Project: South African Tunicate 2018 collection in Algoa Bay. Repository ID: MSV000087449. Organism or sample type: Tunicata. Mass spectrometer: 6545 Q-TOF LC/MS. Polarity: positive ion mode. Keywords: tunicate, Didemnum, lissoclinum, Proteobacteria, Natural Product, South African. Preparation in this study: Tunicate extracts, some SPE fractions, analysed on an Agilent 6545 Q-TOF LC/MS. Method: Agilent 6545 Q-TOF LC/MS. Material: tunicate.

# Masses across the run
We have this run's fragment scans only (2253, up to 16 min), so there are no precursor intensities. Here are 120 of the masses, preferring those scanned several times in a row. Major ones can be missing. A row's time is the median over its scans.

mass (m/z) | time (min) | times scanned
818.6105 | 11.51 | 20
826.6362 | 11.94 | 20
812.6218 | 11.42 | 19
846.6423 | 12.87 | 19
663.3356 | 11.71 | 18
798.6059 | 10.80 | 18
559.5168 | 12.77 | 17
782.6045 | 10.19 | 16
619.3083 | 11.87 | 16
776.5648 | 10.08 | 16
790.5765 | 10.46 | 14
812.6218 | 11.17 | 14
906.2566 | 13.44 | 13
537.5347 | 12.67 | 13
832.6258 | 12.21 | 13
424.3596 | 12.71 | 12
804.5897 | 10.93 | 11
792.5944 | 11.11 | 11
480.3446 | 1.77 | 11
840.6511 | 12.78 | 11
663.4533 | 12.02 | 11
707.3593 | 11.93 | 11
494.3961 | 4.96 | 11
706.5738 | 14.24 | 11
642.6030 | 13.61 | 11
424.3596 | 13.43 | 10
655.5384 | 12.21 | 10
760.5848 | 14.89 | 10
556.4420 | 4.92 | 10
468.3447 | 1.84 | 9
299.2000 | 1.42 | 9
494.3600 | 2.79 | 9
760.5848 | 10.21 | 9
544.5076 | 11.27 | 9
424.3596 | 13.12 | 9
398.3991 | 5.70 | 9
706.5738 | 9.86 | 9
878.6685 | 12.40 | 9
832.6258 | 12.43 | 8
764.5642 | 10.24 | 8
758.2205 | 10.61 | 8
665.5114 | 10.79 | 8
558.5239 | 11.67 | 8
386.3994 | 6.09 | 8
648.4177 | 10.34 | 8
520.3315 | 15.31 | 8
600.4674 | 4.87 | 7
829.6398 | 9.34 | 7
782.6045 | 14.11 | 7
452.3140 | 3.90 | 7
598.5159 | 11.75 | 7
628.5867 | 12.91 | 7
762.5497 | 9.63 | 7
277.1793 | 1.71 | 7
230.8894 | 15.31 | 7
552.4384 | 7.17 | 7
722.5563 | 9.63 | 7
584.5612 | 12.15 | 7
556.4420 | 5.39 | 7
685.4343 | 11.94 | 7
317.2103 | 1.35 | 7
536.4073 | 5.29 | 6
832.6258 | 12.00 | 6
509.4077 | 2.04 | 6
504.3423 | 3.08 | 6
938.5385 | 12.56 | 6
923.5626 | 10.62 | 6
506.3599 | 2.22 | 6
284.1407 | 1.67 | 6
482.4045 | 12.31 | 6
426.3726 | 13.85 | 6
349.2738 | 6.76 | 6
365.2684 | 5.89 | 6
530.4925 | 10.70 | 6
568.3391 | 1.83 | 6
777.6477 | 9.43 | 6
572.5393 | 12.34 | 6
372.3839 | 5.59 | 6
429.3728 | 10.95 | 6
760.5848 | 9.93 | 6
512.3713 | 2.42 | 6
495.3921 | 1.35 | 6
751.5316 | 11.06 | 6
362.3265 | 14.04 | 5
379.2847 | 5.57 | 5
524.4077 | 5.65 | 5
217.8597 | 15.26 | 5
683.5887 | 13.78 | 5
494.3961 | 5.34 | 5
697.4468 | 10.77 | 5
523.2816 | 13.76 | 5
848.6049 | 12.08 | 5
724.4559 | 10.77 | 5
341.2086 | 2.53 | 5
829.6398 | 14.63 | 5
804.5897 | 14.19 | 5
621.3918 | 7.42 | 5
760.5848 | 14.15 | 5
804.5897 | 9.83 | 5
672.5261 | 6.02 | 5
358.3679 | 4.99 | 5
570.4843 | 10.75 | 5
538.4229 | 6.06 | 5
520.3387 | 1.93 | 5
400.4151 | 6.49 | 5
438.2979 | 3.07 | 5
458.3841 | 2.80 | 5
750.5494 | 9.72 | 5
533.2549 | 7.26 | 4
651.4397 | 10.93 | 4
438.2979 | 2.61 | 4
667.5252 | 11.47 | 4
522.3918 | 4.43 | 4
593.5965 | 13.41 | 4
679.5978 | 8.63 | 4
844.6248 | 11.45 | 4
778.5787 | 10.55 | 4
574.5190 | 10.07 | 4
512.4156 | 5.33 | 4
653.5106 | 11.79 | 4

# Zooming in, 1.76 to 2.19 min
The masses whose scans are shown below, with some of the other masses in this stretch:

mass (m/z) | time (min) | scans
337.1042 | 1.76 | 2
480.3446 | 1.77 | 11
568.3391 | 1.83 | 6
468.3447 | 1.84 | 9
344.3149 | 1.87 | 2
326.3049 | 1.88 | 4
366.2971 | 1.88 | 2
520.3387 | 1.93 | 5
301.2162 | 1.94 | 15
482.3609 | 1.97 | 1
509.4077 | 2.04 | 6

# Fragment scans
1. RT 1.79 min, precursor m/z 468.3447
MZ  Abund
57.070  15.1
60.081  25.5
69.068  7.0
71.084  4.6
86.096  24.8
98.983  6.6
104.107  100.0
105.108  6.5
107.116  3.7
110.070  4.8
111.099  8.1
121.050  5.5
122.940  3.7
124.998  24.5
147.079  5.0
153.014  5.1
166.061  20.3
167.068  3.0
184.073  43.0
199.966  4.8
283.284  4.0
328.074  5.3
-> Composition C23H51NO6P+; not identified further. Class: Glycerophospholipids. Possibly formed in the source.
Annotated peaks:
  184.073 C5H15NO4P+
  166.061 C5H13NO3P+
  104.107 C5H14NO+
  98.983 H4O4P+
  86.096 C5H12N+
  60.081 C3H10N+
  57.070 C4H9+

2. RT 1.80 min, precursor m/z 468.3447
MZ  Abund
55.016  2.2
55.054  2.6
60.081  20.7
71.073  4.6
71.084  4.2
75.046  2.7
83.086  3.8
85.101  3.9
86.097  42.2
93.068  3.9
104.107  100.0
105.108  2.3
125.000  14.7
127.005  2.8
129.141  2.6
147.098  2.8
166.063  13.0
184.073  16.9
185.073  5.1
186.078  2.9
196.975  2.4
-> Composition C23H51NO6P+; not identified further. Class: Glycerophospholipids. Possibly formed in the source.
Annotated peaks:
  184.073 C5H15NO4P+
  166.063 C5H13NO3P+
  125.000 C2H6O4P+
  104.107 C5H14NO+
  86.097 C5H12N+
  60.081 C3H10N+

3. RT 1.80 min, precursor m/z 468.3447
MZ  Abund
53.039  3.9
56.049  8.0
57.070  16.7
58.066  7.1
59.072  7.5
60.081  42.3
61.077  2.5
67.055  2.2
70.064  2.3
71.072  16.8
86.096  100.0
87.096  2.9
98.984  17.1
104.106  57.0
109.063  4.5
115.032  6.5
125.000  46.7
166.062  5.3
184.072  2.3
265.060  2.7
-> Composition C23H51NO6P+; not identified further. Possibly formed in the source.
Annotated peaks:
  166.062 C5H13NO3P+
  125.000 C2H6O4P+
  109.063 C7H9O+
  104.106 C5H14NO+
  98.984 H4O4P+
  86.096 C5H12N+
  60.081 C3H10N+
  57.070 C4H9+
  56.049 C3H6N+

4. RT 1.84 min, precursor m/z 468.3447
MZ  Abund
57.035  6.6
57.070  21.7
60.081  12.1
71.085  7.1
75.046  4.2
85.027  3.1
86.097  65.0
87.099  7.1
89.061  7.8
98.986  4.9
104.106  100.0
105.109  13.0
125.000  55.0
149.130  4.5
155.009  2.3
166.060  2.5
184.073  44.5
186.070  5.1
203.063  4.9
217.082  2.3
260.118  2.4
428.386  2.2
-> Composition C23H51NO6P+; not identified further. Class: Glycerophospholipids. Possibly formed in the source.
Annotated peaks:
  184.073 C5H15NO4P+
  125.000 C2H6O4P+
  104.106 C5H14NO+
  86.097 C5H12N+
  71.085 C5H11+
  60.081 C3H10N+
  57.070 C4H9+

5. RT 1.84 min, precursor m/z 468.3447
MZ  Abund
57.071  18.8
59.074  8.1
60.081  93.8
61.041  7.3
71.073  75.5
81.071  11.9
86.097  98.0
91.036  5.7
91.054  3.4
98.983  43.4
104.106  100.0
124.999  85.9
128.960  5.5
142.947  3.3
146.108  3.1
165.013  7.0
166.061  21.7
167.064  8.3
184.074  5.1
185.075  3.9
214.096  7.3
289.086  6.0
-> Composition C23H51NO6P+; not identified further. Class: Glycerophospholipids. Possibly formed in the source.
Annotated peaks:
  124.999 C2H6O4P+
  104.106 C5H14NO+
  60.081 C3H10N+

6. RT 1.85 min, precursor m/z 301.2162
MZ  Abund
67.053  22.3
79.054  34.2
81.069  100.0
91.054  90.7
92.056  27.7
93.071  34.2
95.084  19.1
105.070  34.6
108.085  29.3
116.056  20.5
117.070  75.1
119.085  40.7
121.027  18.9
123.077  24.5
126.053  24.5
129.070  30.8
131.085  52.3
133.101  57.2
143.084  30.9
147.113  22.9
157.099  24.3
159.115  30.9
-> Composition C20H29O2+; not identified further.
Annotated peaks:
  133.101 C10H13+ (C10H16O2 lost)
  131.085 C10H11+ (C10H18O2 lost)
  129.070 C10H9+ (C10H20O2 lost)
  119.085 C9H11+ (C11H18O2 lost)
  117.070 C9H9+ (C11H20O2 lost)
  105.070 C8H9+ (C12H20O2 lost)
  91.054 C7H7+
  81.069 C6H9+
  79.054 C6H7+
  67.053 C5H7+

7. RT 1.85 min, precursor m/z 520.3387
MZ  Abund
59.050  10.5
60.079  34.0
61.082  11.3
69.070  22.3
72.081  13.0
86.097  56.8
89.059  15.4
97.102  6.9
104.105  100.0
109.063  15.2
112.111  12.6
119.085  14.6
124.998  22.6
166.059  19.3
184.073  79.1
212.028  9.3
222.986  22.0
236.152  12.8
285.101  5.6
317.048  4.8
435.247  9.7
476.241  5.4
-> Lipid: LPC 18:2 (C26H50NO7P, [M+H]+). Double-bond position and branching are not determined.
Annotated peaks:
  435.247 C21H40O7P+ (C5H11N lost)
  184.073 C5H15NO4P+
  119.085 C9H11+
  97.102 C7H13+
  86.097 C5H12N+
  72.081 C4H10N+
  69.070 C5H9+

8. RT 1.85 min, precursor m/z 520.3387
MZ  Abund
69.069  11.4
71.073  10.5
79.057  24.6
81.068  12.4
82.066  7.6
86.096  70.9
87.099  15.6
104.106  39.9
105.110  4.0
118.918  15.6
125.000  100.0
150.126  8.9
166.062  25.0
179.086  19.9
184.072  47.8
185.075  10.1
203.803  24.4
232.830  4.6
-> lysophosphatidylcholine; LPC 18:2; C26H50NO7P; [M+H]+. The chain is known only by its carbons and double bonds.
Annotated peaks:
  184.072 C5H15NO4P+
  166.062 C5H13NO3P+
  125.000 C2H6O4P+
  104.106 C5H14NO+
  86.096 C5H12N+
  69.069 C5H9+

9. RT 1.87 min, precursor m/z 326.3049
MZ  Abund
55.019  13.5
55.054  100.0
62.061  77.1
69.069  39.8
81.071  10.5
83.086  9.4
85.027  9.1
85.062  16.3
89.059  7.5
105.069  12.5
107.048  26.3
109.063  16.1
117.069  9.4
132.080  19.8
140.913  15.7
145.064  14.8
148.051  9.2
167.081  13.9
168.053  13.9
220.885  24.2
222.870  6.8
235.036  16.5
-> Fragments are those of a N-acylethanolamine. Mass fits NAE 18:1, C20H39NO2, as [M+H]+.
Annotated peaks:
  117.069 C9H9+
  107.048 C7H7O+
  105.069 C8H9+
  62.061 C2H8NO+
  55.054 C4H7+

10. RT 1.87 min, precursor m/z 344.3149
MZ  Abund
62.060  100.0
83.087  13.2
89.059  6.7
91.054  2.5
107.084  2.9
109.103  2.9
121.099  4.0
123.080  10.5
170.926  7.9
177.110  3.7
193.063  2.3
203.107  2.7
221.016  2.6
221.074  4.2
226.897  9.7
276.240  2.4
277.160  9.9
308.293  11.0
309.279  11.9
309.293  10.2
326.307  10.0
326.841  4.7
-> Likely formula C20H41NO3 ([M+H]+, ion C20H42NO3+).
Ranked candidates for C20H41NO3 [M+H]+:
  7-hydroxy-N-(2-hydroxyethyl)octadecanamide, CCCCCCCCCCCC(O)CCCCCC(=O)NCCO (19%)
  12-hydroxy-N-(2-hydroxyethyl)octadecanamide, CCCCCCC(O)CCCCCCCCCCC(=O)NCCO (16%)
  10-hydroxy-N-(2-hydroxyethyl)octadecanamide, CCCCCCCCC(O)CCCCCCCCC(=O)NCCO (16%)
  18-hydroxy-N-(2-hydroxyethyl)octadecanamide, O=C(CCCCCCCCCCCCCCCCCO)NCCO (7%)
  none of these (42%)
Annotated peaks:
  309.279 C20H37O2+ (H2O + NH3 lost)
  308.293 C20H38NO+ (2 H2O lost)
  123.080 C8H11O+
  62.060 C2H8NO+

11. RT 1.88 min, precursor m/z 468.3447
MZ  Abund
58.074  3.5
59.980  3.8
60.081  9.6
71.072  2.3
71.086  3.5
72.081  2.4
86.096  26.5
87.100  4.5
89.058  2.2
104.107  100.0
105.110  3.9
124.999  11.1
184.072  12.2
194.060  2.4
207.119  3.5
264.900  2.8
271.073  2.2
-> Composition C23H51NO6P+; not identified further. Class: Glycerophospholipids. Possibly formed in the source.
Annotated peaks:
  184.072 C5H15NO4P+
  124.999 C2H6O4P+
  104.107 C5H14NO+
  86.096 C5H12N+
  60.081 C3H10N+

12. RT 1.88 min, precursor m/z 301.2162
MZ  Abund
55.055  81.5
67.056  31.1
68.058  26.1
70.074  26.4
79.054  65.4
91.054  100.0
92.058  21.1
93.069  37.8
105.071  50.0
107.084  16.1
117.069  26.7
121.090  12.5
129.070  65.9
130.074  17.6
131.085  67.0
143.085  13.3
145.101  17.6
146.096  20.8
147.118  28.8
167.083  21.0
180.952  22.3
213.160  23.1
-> Composition C20H29O2+; not identified further.
Annotated peaks:
  145.101 C11H13+ (C9H16O2 lost)
  143.085 C11H11+ (C9H18O2 lost)
  131.085 C10H11+ (C10H18O2 lost)
  129.070 C10H9+ (C10H20O2 lost)
  117.069 C9H9+ (C11H20O2 lost)
  107.084 C8H11+ (C12H18O2 lost)
  91.054 C7H7+
  79.054 C6H7+
  55.055 C4H7+

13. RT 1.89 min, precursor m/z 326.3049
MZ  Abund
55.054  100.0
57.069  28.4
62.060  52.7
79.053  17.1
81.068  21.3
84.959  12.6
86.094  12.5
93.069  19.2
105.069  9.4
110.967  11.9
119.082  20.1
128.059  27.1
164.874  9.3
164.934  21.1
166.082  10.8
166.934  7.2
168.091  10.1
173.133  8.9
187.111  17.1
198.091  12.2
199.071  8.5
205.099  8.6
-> Elutes with scan 10, and the two masses fit one molecule, C20H41NO3, as [M+H]+ there and [M+H-H2O]+ here. From this scan alone: [M+H]+ of NAE 18:1, C20H39NO2 (rule-based lipid annotation).
Annotated peaks:
  173.133 C13H17+
  105.069 C8H9+
  93.069 C7H9+
  79.053 C6H7+
  62.060 C2H8NO+
  57.069 C4H9+
  55.054 C4H7+

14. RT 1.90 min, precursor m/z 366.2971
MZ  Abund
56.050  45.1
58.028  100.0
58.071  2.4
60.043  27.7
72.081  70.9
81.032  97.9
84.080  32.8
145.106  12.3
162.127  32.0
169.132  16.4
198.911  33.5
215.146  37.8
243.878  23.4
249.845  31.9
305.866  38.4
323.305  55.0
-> Comes out with scan 10, and together they fit one molecule, C20H41NO3, as [M+H]+ there and [M+Na]+ here. The ion is then C20H41NNaO3+.

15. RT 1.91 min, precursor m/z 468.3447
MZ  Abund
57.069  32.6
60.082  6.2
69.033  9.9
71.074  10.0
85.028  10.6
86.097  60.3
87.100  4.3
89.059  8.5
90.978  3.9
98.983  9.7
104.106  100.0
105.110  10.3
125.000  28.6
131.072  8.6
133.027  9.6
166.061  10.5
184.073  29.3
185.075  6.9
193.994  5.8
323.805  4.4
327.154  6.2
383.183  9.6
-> Composition C23H51NO6P+; not identified further. Class: Glycerophospholipids. Possibly formed in the source.
Annotated peaks:
  184.073 C5H15NO4P+
  133.027 C8H5O2+
  125.000 C2H6O4P+
  104.106 C5H14NO+
  98.983 H4O4P+
  86.097 C5H12N+
  85.028 C4H5O2+
  69.033 C4H5O+
  60.082 C3H10N+
  57.069 C4H9+

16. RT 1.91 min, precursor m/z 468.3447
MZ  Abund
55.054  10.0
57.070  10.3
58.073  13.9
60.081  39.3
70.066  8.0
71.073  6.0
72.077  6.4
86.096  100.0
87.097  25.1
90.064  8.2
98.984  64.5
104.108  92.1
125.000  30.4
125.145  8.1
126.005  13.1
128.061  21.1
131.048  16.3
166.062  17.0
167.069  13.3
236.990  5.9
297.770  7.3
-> Composition C23H51NO6P+; not identified further. Class: Glycerophospholipids. Possibly formed in the source.
Annotated peaks:
  167.069 C9H11O3+
  166.062 C5H13NO3P+
  125.000 C2H6O4P+
  98.984 H4O4P+
  86.096 C5H12N+
  60.081 C3H10N+
  57.070 C4H9+
  55.054 C4H7+

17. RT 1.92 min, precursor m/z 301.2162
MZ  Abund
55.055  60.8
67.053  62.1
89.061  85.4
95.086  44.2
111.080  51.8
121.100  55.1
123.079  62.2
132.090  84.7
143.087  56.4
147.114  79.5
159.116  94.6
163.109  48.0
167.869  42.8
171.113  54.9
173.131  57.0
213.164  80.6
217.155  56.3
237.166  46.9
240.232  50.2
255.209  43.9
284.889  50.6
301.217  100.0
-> Composition C20H29O2+; not identified further.

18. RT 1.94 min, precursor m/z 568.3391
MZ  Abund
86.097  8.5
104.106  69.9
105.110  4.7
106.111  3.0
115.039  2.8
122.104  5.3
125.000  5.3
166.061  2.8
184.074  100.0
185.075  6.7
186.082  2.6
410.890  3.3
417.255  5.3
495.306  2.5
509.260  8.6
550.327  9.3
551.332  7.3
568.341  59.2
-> Level 3: LPC 22:6 | C30H50NO7P | [M+H]+. The chain is known only by its carbons and double bonds.
Annotated peaks:
  568.341 C30H51NO7P+ (precursor)
  550.327 C30H49NO6P+ (H2O lost)
  417.255 C25H38O3P+ (C5H13NO4 lost)
  184.074 C5H15NO4P+
  125.000 C2H6O4P+
  104.106 C5H14NO+
  86.097 C5H12N+

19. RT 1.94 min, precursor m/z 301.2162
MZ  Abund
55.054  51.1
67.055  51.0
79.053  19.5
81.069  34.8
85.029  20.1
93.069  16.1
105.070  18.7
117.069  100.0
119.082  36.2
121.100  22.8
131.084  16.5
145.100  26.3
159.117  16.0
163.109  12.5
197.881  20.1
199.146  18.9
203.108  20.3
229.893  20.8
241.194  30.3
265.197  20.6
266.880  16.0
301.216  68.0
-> Composition C20H29O2+; not identified further.
Annotated peaks:
  301.216 C20H29O2+ (precursor)
  241.194 C18H25+ (C2H4O2 lost)
  159.117 C12H15+ (C8H14O2 lost)
  145.100 C11H13+ (C9H16O2 lost)
  121.100 C9H13+ (C11H16O2 lost)
  117.069 C9H9+ (C11H20O2 lost)
  105.070 C8H9+ (C12H20O2 lost)
  93.069 C7H9+
  81.069 C6H9+
  67.055 C5H7+
  55.054 C4H7+

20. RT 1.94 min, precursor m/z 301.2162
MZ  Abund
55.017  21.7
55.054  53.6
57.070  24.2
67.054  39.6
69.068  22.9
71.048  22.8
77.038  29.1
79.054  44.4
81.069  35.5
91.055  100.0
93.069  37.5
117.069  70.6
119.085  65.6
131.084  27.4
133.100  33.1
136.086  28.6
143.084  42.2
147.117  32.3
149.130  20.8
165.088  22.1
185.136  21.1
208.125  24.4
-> Composition C20H29O2+; not identified further.
Annotated peaks:
  133.100 C10H13+ (C10H16O2 lost)
  119.085 C9H11+ (C11H18O2 lost)
  117.069 C9H9+ (C11H20O2 lost)
  93.069 C7H9+
  91.055 C7H7+
  79.054 C6H7+
  77.038 C6H5+
  71.048 C4H7O+
  67.054 C5H7+
  57.070 C4H9+
  55.054 C4H7+
  55.017 C3H3O+

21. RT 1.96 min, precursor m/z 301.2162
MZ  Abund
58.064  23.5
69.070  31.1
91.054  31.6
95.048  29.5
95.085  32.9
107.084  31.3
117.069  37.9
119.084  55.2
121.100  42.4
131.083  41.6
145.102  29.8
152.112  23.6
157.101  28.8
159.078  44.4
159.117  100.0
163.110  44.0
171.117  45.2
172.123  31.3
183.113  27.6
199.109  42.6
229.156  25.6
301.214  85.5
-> Composition C20H29O2+; not identified further.
Annotated peaks:
  301.214 C20H29O2+ (precursor)
  172.123 C13H16+•
  171.117 C13H15+ (C7H14O2 lost)
  163.110 C11H15O+ (C9H14O lost)
  159.117 C12H15+ (C8H14O2 lost)
  157.101 C12H13+ (C8H16O2 lost)
  145.102 C11H13+ (C9H16O2 lost)
  121.100 C9H13+ (C11H16O2 lost)
  117.069 C9H9+ (C11H20O2 lost)
  107.084 C8H11+ (C12H18O2 lost)
  95.085 C7H11+
  95.048 C6H7O+
  91.054 C7H7+
  69.070 C5H9+

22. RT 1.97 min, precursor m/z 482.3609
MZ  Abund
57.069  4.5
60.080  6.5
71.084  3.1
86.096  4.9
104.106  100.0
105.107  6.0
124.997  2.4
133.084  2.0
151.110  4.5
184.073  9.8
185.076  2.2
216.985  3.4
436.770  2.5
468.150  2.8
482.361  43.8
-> [M+H]+ of LPC O-16:0, C24H52NO6P; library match, given at the level the spectrum supports. Class: ether lysophosphatidylcholine.
Annotated peaks:
  482.361 C24H53NO6P+ (precursor)
  184.073 C5H15NO4P+
  104.106 C5H14NO+
  86.096 C5H12N+
  60.080 C3H10N+
  57.069 C4H9+

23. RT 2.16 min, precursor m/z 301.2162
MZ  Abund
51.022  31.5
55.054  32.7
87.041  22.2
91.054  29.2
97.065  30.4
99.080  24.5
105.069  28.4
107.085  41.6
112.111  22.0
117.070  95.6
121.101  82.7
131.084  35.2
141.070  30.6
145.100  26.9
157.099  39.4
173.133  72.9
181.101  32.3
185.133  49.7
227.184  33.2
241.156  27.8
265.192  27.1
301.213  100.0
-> Composition C20H29O2+; not identified further.
Annotated peaks:
  301.213 C20H29O2+ (precursor)
  185.133 C14H17+ (C6H12O2 lost)
  173.133 C13H17+ (C7H12O2 lost)
  145.100 C11H13+ (C9H16O2 lost)
  141.070 C11H9+ (C9H20O2 lost)
  121.101 C9H13+ (C11H16O2 lost)
  117.070 C9H9+ (C11H20O2 lost)
  107.085 C8H11+ (C12H18O2 lost)
  99.080 C6H11O+
  97.065 C6H9O+
  91.054 C7H7+
  55.054 C4H7+
  51.022 C4H3+

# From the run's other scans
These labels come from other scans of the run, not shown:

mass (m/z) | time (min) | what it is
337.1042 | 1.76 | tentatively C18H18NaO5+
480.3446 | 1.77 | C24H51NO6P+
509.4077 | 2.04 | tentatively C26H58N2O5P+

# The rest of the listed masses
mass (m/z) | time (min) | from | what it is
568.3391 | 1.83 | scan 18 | LPC 22:6, C30H50NO7P [M+H]+
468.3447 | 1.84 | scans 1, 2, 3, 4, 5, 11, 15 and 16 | C23H51NO6P+
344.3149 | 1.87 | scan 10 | probably C20H41NO3 [M+H]+
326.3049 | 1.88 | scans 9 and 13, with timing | NAE 18:1, C20H39NO2 [M+H]+, though it may just be [M+H-H2O]+ of the molecule that gives 344.3149 (C20H41NO3)
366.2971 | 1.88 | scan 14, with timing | probably [M+Na]+ of the molecule that gives 344.3149 (C20H41NO3)
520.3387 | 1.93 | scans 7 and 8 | LPC 18:2, C26H50NO7P [M+H]+
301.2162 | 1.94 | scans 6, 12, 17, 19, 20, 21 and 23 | C20H29O2+
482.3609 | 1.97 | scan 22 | putatively LPC O-16:0, C24H52NO6P [M+H]+

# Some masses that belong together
- At 1.87 min, 2 masses probably come from one molecule, C20H41NO3: 344.3149 [M+H]+ and 366.2971 [M+Na]+.